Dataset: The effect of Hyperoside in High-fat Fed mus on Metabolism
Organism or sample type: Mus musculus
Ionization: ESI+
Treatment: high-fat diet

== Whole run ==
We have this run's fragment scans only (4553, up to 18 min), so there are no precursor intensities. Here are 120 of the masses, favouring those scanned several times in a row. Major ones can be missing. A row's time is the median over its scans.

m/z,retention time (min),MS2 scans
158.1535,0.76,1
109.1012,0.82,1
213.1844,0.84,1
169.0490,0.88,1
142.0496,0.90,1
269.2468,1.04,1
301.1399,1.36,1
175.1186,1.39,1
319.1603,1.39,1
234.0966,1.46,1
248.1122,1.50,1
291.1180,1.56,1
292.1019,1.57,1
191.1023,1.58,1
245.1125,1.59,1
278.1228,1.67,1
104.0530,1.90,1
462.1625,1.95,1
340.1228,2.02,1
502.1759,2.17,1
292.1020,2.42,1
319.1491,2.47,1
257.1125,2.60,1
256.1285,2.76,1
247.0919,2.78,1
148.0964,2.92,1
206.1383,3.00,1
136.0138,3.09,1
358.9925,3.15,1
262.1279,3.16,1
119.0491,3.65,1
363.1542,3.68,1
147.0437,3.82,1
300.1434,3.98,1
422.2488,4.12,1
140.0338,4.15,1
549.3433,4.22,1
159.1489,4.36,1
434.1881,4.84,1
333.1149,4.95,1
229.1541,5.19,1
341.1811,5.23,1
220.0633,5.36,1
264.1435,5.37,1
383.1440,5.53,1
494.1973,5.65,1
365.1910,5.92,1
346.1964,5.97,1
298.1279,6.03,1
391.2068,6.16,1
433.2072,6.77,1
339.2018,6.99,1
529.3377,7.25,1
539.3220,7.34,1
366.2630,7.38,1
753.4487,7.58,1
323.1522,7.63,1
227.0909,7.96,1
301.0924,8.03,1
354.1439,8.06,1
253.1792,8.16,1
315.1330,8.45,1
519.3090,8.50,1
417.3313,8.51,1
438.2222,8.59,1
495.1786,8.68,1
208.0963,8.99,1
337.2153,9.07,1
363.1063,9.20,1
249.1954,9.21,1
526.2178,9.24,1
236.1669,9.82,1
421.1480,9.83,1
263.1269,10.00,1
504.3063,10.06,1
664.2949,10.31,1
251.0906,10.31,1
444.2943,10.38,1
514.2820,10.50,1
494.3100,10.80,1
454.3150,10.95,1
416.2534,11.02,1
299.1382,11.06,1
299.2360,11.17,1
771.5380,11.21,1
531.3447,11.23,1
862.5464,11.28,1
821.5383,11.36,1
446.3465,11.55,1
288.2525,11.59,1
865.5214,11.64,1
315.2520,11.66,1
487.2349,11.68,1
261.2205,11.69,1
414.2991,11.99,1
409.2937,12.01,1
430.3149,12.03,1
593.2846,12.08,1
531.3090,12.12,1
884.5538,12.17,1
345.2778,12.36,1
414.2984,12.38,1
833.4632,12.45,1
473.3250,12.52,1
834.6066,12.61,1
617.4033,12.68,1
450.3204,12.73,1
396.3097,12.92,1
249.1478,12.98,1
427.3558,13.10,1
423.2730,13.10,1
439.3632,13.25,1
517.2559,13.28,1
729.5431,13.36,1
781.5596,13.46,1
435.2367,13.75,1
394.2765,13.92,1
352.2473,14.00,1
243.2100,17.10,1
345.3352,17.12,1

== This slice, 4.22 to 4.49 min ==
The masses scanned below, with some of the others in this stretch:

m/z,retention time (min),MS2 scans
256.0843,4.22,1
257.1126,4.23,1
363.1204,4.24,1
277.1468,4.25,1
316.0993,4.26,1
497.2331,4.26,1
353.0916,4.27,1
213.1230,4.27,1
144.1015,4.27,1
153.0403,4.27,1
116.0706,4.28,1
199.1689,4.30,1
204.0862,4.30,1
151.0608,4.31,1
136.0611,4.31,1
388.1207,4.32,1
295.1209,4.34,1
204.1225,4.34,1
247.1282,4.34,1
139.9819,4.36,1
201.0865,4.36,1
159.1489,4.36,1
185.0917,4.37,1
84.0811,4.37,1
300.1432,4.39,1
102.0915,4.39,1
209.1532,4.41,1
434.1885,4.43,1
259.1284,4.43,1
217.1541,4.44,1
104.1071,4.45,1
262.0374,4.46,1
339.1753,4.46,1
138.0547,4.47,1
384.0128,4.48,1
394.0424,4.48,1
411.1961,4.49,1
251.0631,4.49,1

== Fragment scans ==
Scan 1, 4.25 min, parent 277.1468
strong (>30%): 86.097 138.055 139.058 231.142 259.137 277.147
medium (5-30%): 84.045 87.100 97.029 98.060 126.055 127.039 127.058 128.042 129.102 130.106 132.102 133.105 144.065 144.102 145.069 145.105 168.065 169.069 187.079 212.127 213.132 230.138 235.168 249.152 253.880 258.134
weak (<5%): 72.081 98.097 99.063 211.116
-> Mass differences fit H2O to 259.137, CH2O2 to 231.142, CH2O2 + H2O to 213.132. By mass alone: 86.097 C5H12N+.

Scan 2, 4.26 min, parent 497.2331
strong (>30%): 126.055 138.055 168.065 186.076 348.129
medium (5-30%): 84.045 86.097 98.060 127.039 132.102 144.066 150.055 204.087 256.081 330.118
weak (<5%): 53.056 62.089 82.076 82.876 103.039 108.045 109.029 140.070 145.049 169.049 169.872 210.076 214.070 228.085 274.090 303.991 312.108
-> By mass alone: 168.065 C8H10NO3+, 150.055 C8H8NO2+, 144.066 C6H10NO3+, 138.055 C7H8NO2+, 132.102 C6H14NO2+, 127.039 C6H7O3+, 126.055 C6H8NO2+, 98.060 C5H8NO+, 86.097 C5H12N+, 84.045 C4H6NO+.

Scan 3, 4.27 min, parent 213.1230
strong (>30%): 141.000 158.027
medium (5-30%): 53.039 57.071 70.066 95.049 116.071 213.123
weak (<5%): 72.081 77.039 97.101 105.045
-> Tentative composition C10H17N2O3+. This spectrum alone may not be enough to confirm it. Some main peaks are unassigned, so the spectrum may be mixed.

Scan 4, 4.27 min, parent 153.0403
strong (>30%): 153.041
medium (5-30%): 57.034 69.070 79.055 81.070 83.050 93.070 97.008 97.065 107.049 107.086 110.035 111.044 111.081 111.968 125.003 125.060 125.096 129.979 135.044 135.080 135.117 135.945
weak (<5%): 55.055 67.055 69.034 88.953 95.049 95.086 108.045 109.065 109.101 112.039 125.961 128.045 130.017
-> Likely formula C5H4N4O2 ([M+H]+, ion C5H5N4O2+).

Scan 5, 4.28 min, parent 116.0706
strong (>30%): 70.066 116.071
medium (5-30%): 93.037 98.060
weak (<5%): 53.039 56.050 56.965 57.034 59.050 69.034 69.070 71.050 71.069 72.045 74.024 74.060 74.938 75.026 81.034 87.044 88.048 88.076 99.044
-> [M+H]+ of C5H9NO2; a weak lead is Proline, O=C(O)C1CCCN1 or something close to it. Estimated probability 0.60.
Assigned peaks:
m/z 116.071 C5H10NO2+ (precursor)
m/z 98.060 C5H8NO+ (loss of H2O)
m/z 70.066 C4H8N+ (loss of CH2O2)
Structure candidates for C5H9NO2 [M+H]+, most likely first:
Proline, O=C(O)C1CCCN1 (0.44)
none of these (0.56)

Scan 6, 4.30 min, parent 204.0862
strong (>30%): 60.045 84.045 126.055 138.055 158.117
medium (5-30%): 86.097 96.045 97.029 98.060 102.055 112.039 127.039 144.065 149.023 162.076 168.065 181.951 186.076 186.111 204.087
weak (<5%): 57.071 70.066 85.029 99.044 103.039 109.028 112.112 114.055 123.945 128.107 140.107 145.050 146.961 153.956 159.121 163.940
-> Ion formula C8H14NO5+; adduct and structure open. Estimated probability 1.00.
Assigned peaks:
m/z 204.087 C8H14NO5+ (precursor)
m/z 186.076 C8H12NO4+ (loss of H2O)
m/z 168.065 C8H10NO3+ (loss of 2 H2O)
m/z 162.076 C6H12NO4+ (loss of C2H2O)
m/z 144.065 C6H10NO3+ (loss of C2H4O2)
m/z 138.055 C7H8NO2+
m/z 127.039 C6H7O3+ (loss of C2H7NO2)
m/z 126.055 C6H8NO2+ (loss of C2H6O3)
m/z 112.039 C5H6NO2+ (loss of C3H8O3)
m/z 102.055 C4H8NO2+ (loss of C4H6O3)
m/z 98.060 C5H8NO+ (loss of C3H6O4)
m/z 97.029 C5H5O2+ (loss of C3H9NO3)
m/z 96.045 C5H6NO+ (loss of C3H8O4)
m/z 86.097 C5H12N+ (loss of C3H2O5)
m/z 84.045 C4H6NO+ (loss of C4H8O4)
m/z 60.045 C2H6NO+ (loss of C6H8O4)

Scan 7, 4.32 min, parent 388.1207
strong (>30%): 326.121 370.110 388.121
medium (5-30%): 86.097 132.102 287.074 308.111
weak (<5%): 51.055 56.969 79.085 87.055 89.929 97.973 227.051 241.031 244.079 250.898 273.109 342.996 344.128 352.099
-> Tentative composition C14H23NNaO10+. Estimated probability 0.74.
Assigned peaks:
m/z 388.121 C14H23NNaO10+ (precursor)
m/z 370.110 C14H21NNaO9+ (loss of H2O)
m/z 326.121 C13H21NNaO7+ (loss of CH2O3)
m/z 308.111 C13H19NNaO6+ (loss of CH4O4)
m/z 287.074 C10H16NaO8+ (loss of C4H7NO2)
m/z 132.102 C6H14NO2+
m/z 86.097 C5H12N+

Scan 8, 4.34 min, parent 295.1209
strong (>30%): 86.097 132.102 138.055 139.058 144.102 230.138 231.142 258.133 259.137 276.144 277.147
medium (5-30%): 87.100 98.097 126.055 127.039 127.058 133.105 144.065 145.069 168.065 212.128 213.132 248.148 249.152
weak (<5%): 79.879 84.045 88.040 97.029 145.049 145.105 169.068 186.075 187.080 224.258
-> By mass alone: 138.055 C7H8NO2+, 126.055 C6H8NO2+, 98.097 C6H12N+, 86.097 C5H12N+.

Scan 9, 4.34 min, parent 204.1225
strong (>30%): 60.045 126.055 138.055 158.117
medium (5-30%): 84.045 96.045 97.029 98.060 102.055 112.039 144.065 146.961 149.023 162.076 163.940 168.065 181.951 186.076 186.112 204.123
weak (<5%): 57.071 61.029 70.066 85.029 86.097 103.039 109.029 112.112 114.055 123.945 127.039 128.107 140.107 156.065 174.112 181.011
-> Ion formula C9H18NO4+; adduct and structure open. Estimated probability 1.00. Likely class: Carboxylic acids and derivatives.
Assigned peaks:
m/z 204.123 C9H18NO4+ (precursor)
m/z 186.112 C9H16NO3+ (loss of H2O)
m/z 162.076 C6H12NO4+ (loss of C3H6)
m/z 158.117 C8H16NO2+ (loss of CH2O2)
m/z 144.065 C6H10NO3+ (loss of C3H8O)
m/z 138.055 C7H8NO2+
m/z 127.039 C6H7O3+
m/z 126.055 C6H8NO2+
m/z 112.039 C5H6NO2+
m/z 102.055 C4H8NO2+ (loss of C5H10O2)
m/z 98.060 C5H8NO+ (loss of C4H10O3)
m/z 97.029 C5H5O2+
m/z 96.045 C5H6NO+
m/z 86.097 C5H12N+ (loss of C4H6O4)
m/z 85.029 C4H5O2+ (loss of C5H13NO2)
m/z 84.045 C4H6NO+ (loss of C5H12O3)
m/z 60.045 C2H6NO+ (loss of C7H12O3)

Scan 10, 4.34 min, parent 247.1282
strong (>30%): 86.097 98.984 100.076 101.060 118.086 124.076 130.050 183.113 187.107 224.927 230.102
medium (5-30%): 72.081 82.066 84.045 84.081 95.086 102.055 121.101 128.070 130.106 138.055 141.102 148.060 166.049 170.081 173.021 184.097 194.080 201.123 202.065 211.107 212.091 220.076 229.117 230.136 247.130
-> Likely formula C10H18N2O5 ([M+H]+, ion C10H19N2O5+). Estimated probability 0.91. Likely class: Carboxylic acids and derivatives.
Assigned peaks:
m/z 247.130 C10H19N2O5+ (precursor)
m/z 230.102 C10H16NO5+ (loss of NH3)
m/z 212.091 C10H14NO4+ (loss of H2O + NH3)
m/z 211.107 C10H15N2O3+ (loss of 2 H2O)
m/z 201.123 C9H17N2O3+ (loss of CH2O2)
m/z 194.080 C10H12NO3+ (loss of 2 H2O + NH3)
m/z 187.107 C8H15N2O3+ (loss of C2H4O2)
m/z 184.097 C9H14NO3+ (loss of CH5NO2)
m/z 183.113 C9H15N2O2+ (loss of CH2O2 + H2O)
m/z 170.081 C8H12NO3+ (loss of C2H7NO2)
m/z 166.049 C8H8NO3+
m/z 148.060 C5H10NO4+ (loss of C5H9NO)
m/z 141.102 C7H13N2O+ (loss of C3H6O4)
m/z 138.055 C7H8NO2+
m/z 130.050 C5H8NO3+ (loss of C5H11NO2)
m/z 128.070 C6H10NO2+ (loss of C4H9NO3)
m/z 124.076 C7H10NO+ (loss of C3H9NO4)
m/z 121.101 C9H13+ (loss of CH6N2O5)
m/z 118.086 C5H12NO2+ (loss of C5H7NO3)
m/z 102.055 C4H8NO2+ (loss of C6H11NO3)
m/z 101.060 C5H9O2+ (loss of C5H10N2O3)
m/z 100.076 C5H10NO+ (loss of C5H9NO4)
m/z 95.086 C7H11+ (loss of C3H8N2O5)
m/z 86.097 C5H12N+ (loss of C5H7NO5)
m/z 84.081 C5H10N+ (loss of C5H9NO5)
m/z 84.045 C4H6NO+ (loss of C6H13NO4)
m/z 82.066 C5H8N+ (loss of C5H11NO5)
m/z 72.081 C4H10N+ (loss of C6H9NO5)
Structure candidates for C10H18N2O5 [M+H]+, most likely first:
2-(5-aminopentanoylamino)pentanedioic acid, NCCCCC(=O)NC(CCC(=O)O)C(=O)O (0.16)
gamma-glutamylvaline, CC(C)C(NC(=O)CCC(N)C(=O)O)C(=O)O (0.08)
none of these (0.76)

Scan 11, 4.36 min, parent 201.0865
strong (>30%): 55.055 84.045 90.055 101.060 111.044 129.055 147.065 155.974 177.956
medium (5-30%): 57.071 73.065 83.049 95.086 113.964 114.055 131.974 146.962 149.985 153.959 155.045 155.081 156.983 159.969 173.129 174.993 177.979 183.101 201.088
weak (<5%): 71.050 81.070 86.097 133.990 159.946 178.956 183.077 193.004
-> Ion formula C8H13N2O4+; adduct and structure open. Estimated probability 0.96.
Assigned peaks:
m/z 201.088 C8H13N2O4+ (precursor)
m/z 155.081 C7H11N2O2+ (loss of CH2O2)
m/z 155.045 C6H7N2O3+ (loss of C2H6O)
m/z 147.065 C6H11O4+ (loss of C2H2N2)
m/z 129.055 C6H9O3+ (loss of C2H4N2O)
m/z 114.055 C5H8NO2+ (loss of C3H5NO2)
m/z 111.044 C6H7O2+ (loss of C2H6N2O2)
m/z 101.060 C5H9O2+ (loss of C3H4N2O2)
m/z 95.086 C7H11+ (loss of CH2N2O4)
m/z 90.055 C3H8NO2+ (loss of C5H5NO2)
m/z 86.097 C5H12N+ (loss of C3HNO4)
m/z 84.045 C4H6NO+ (loss of C4H7NO3)
m/z 83.049 C5H7O+ (loss of C3H6N2O3)
m/z 81.070 C6H9+ (loss of C2H4N2O4)
m/z 73.065 C4H9O+ (loss of C4H4N2O3)
m/z 57.071 C4H9+ (loss of C4H4N2O4)
m/z 55.055 C4H7+ (loss of C4H6N2O4)

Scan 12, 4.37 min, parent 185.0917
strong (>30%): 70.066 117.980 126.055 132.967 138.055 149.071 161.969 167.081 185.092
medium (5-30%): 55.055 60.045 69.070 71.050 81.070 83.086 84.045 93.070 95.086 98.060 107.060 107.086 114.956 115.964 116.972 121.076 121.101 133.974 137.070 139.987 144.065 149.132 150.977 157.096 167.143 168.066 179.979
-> Ion formula C8H13N2O3+; adduct and structure open. Estimated probability 0.92.
Assigned peaks:
m/z 185.092 C8H13N2O3+ (precursor)
m/z 168.066 C8H10NO3+ (loss of NH3)
m/z 167.081 C8H11N2O2+ (loss of H2O)
m/z 157.096 C7H13N2O2+ (loss of CO)
m/z 149.071 C8H9N2O+ (loss of 2 H2O)
m/z 144.065 C6H10NO3+ (loss of C2H3N)
m/z 138.055 C7H8NO2+ (loss of CH5NO)
m/z 137.070 C7H9N2O+ (loss of CH4O2)
m/z 126.055 C6H8NO2+ (loss of C2H5NO)
m/z 121.076 C7H9N2+ (loss of CH2O2 + H2O)
m/z 107.060 C6H7N2+ (loss of C2H6O3)
m/z 98.060 C5H8NO+ (loss of C3H5NO2)
m/z 95.086 C7H11+ (loss of CH2N2O3)
m/z 93.070 C7H9+ (loss of CH4N2O3)
m/z 84.045 C4H6NO+ (loss of C4H7NO2)
m/z 83.086 C6H11+ (loss of C2H2N2O3)
m/z 81.070 C6H9+ (loss of C2H4N2O3)
m/z 71.050 C4H7O+ (loss of C4H6N2O2)
m/z 70.066 C4H8N+ (loss of C4H5NO3)
m/z 69.070 C5H9+ (loss of C3H4N2O3)
m/z 60.045 C2H6NO+ (loss of C6H7NO2)
m/z 55.055 C4H7+ (loss of C4H6N2O3)

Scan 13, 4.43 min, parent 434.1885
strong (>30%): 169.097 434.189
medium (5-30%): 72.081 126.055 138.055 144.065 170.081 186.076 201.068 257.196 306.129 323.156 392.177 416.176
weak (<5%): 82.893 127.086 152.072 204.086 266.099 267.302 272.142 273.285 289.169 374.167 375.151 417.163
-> Mass differences fit NH3 to 417.163. By mass alone: 170.081 C8H12NO3+, 169.097 C8H13N2O2+, 144.065 C6H10NO3+, 138.055 C7H8NO2+, 127.086 C6H11N2O+, 126.055 C6H8NO2+, 72.081 C4H10N+.

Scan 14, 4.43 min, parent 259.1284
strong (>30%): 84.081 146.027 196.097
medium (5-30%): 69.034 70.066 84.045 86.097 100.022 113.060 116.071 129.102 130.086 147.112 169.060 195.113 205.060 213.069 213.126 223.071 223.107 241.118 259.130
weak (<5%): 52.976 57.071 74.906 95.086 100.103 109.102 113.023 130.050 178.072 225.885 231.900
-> Likely formula C11H18N2O5 ([M+H]+, ion C11H19N2O5+). Estimated probability 0.81.
Assigned peaks:
m/z 259.130 C11H19N2O5+ (precursor)
m/z 241.118 C11H17N2O4+ (loss of H2O)
m/z 223.107 C11H15N2O3+ (loss of 2 H2O)
m/z 196.097 C10H14NO3+ (loss of CH5NO2)
m/z 195.113 C10H15N2O2+ (loss of CH2O2 + H2O)
m/z 169.060 C7H9N2O3+ (loss of C4H10O2)
m/z 147.112 C6H15N2O2+ (loss of C5H4O3)
m/z 130.086 C6H12NO2+ (loss of C5H7NO3)
m/z 130.050 C5H8NO3+ (loss of C6H11NO2)
m/z 129.102 C6H13N2O+ (loss of C5H6O4)
m/z 116.071 C5H10NO2+ (loss of C6H9NO3)
m/z 113.060 C6H9O2+ (loss of C5H10N2O3)
m/z 113.023 C5H5O3+ (loss of C6H14N2O2)
m/z 95.086 C7H11+ (loss of C4H8N2O5)
m/z 86.097 C5H12N+ (loss of C6H7NO5)
m/z 84.081 C5H10N+ (loss of C6H9NO5)
m/z 84.045 C4H6NO+ (loss of C7H13NO4)
m/z 70.066 C4H8N+ (loss of C7H11NO5)
m/z 69.034 C4H5O+ (loss of C7H14N2O4)

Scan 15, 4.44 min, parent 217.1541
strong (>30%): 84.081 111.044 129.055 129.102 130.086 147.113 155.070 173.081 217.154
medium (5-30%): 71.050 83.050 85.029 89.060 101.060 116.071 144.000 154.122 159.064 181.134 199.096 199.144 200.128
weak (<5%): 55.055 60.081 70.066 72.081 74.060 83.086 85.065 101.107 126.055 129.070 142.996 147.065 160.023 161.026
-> Likely formula C10H20N2O3 ([M+H]+, ion C10H21N2O3+). Estimated probability 0.74.
Assigned peaks:
m/z 217.154 C10H21N2O3+ (precursor)
m/z 200.128 C10H18NO3+ (loss of NH3)
m/z 199.144 C10H19N2O2+ (loss of H2O)
m/z 181.134 C10H17N2O+ (loss of 2 H2O)
m/z 154.122 C9H16NO+ (loss of CH5NO2)
m/z 147.113 C6H15N2O2+ (loss of C4H6O)
m/z 130.086 C6H12NO2+ (loss of C4H9NO)
m/z 129.102 C6H13N2O+ (loss of C4H8O2)
m/z 129.055 C6H9O3+ (loss of C4H12N2)
m/z 116.071 C5H10NO2+ (loss of C5H11NO)
m/z 111.044 C6H7O2+
m/z 101.060 C5H9O2+ (loss of C5H12N2O)
m/z 89.060 C4H9O2+ (loss of C6H12N2O)
m/z 85.029 C4H5O2+ (loss of C6H16N2O)
m/z 84.081 C5H10N+ (loss of C5H11NO3)
m/z 83.050 C5H7O+ (loss of C5H14N2O2)
m/z 71.050 C4H7O+ (loss of C6H14N2O2)
m/z 70.066 C4H8N+ (loss of C6H13NO3)

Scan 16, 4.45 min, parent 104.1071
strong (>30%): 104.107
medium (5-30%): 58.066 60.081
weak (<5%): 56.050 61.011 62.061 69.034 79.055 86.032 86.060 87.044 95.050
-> [M]+ of C5H14NO: Choline, C[N+](C)(C)CCO. Estimated probability 0.94.
Assigned peaks:
m/z 104.107 C5H14NO+ (precursor)
m/z 62.061 C2H8NO+ (loss of C3H6)
m/z 60.081 C3H10N+ protonated trimethylamine
m/z 58.066 C3H8N+ dimethyliminium
m/z 56.050 C3H6N+
Structure candidates for C5H14NO [M]+, most likely first:
Choline, C[N+](C)(C)CCO (0.94)
none of these (0.06)

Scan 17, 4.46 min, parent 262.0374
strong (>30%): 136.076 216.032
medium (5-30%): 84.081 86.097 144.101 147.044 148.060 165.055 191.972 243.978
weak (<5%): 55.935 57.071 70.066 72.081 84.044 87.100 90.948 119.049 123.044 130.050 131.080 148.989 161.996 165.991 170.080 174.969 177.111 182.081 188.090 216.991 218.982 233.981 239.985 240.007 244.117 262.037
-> Likely tyrosine O-sulfate, NC(Cc1ccc(OS(=O)(=O)O)cc1)C(=O)O (C9H11NO6S, [M+H]+). Estimated probability 0.70. Likely class: Carboxylic acids and derivatives.
Assigned peaks:
m/z 262.037 C9H12NO6S+ (precursor)
m/z 216.032 C8H10NO4S+ (loss of CH2O2)
m/z 191.972 C5H4O6S+•
m/z 165.055 C9H9O3+ (loss of H3NO3S)
m/z 148.060 C5H10NO4+ (loss of C4H2O2S)
m/z 136.076 C8H10NO+ tyrosine immonium
m/z 84.081 C5H10N+ (loss of C4H2O6S)
Structure candidates for C9H11NO6S [M+H]+, most likely first:
tyrosine O-sulfate, NC(Cc1ccc(OS(=O)(=O)O)cc1)C(=O)O (0.70)
N-sulfotyrosine, O=C(O)C(Cc1ccc(O)cc1)NS(=O)(=O)O (0.05)
none of these (0.25)

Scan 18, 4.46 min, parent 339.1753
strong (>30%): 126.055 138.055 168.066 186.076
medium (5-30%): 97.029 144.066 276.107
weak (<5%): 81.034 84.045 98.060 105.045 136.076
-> Likely formula C13H23NO8 ([M+NH4]+, ion C13H27N2O8+). Estimated probability 0.87.
Assigned peaks:
m/z 276.107 C11H18NO7+
m/z 186.076 C8H12NO4+
m/z 168.066 C8H10NO3+
m/z 144.066 C6H10NO3+ (loss of C7H17NO5)
m/z 138.055 C7H8NO2+
m/z 126.055 C6H8NO2+
m/z 97.029 C5H5O2+

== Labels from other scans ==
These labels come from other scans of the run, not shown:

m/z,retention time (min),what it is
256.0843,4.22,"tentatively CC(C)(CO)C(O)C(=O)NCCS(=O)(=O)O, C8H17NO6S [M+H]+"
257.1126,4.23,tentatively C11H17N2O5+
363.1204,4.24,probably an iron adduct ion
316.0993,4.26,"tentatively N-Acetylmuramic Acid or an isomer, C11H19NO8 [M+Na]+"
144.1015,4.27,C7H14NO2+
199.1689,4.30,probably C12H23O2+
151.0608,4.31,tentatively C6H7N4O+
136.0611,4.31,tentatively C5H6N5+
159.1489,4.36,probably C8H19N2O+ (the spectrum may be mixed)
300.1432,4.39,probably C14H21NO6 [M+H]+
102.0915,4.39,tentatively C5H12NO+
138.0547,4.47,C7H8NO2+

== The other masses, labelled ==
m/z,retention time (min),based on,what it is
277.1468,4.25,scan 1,not assigned
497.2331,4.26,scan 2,not assigned
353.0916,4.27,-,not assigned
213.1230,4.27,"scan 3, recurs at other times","tentatively C10H17N2O3+ (the spectrum may be mixed) (perhaps background, or a peak's tail)"
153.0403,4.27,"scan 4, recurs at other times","probably C5H4N4O2 [M+H]+ (perhaps background, or a peak's tail)"
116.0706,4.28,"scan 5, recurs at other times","tentatively Proline or an isomer, C5H9NO2 [M+H]+ (perhaps background, or a peak's tail)"
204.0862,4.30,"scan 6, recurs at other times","C8H14NO5+ (perhaps background, or a peak's tail)"
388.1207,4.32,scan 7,tentatively C14H23NNaO10+
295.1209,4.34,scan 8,not assigned
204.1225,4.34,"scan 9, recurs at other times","C9H18NO4+ (perhaps background, or a peak's tail)"
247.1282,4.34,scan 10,probably C10H18N2O5 [M+H]+
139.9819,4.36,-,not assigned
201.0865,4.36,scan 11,C8H13N2O4+
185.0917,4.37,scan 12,C8H13N2O3+
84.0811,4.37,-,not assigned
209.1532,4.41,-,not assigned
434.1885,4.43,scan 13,not assigned
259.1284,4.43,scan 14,probably C11H18N2O5 [M+H]+
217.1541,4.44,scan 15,probably C10H20N2O3 [M+H]+
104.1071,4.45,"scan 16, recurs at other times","Choline, C5H14NO [M]+ (perhaps background, or a peak's tail)"
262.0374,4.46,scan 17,"likely tyrosine O-sulfate, C9H11NO6S [M+H]+"
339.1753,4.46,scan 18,probably C13H23NO8 [M+NH4]+
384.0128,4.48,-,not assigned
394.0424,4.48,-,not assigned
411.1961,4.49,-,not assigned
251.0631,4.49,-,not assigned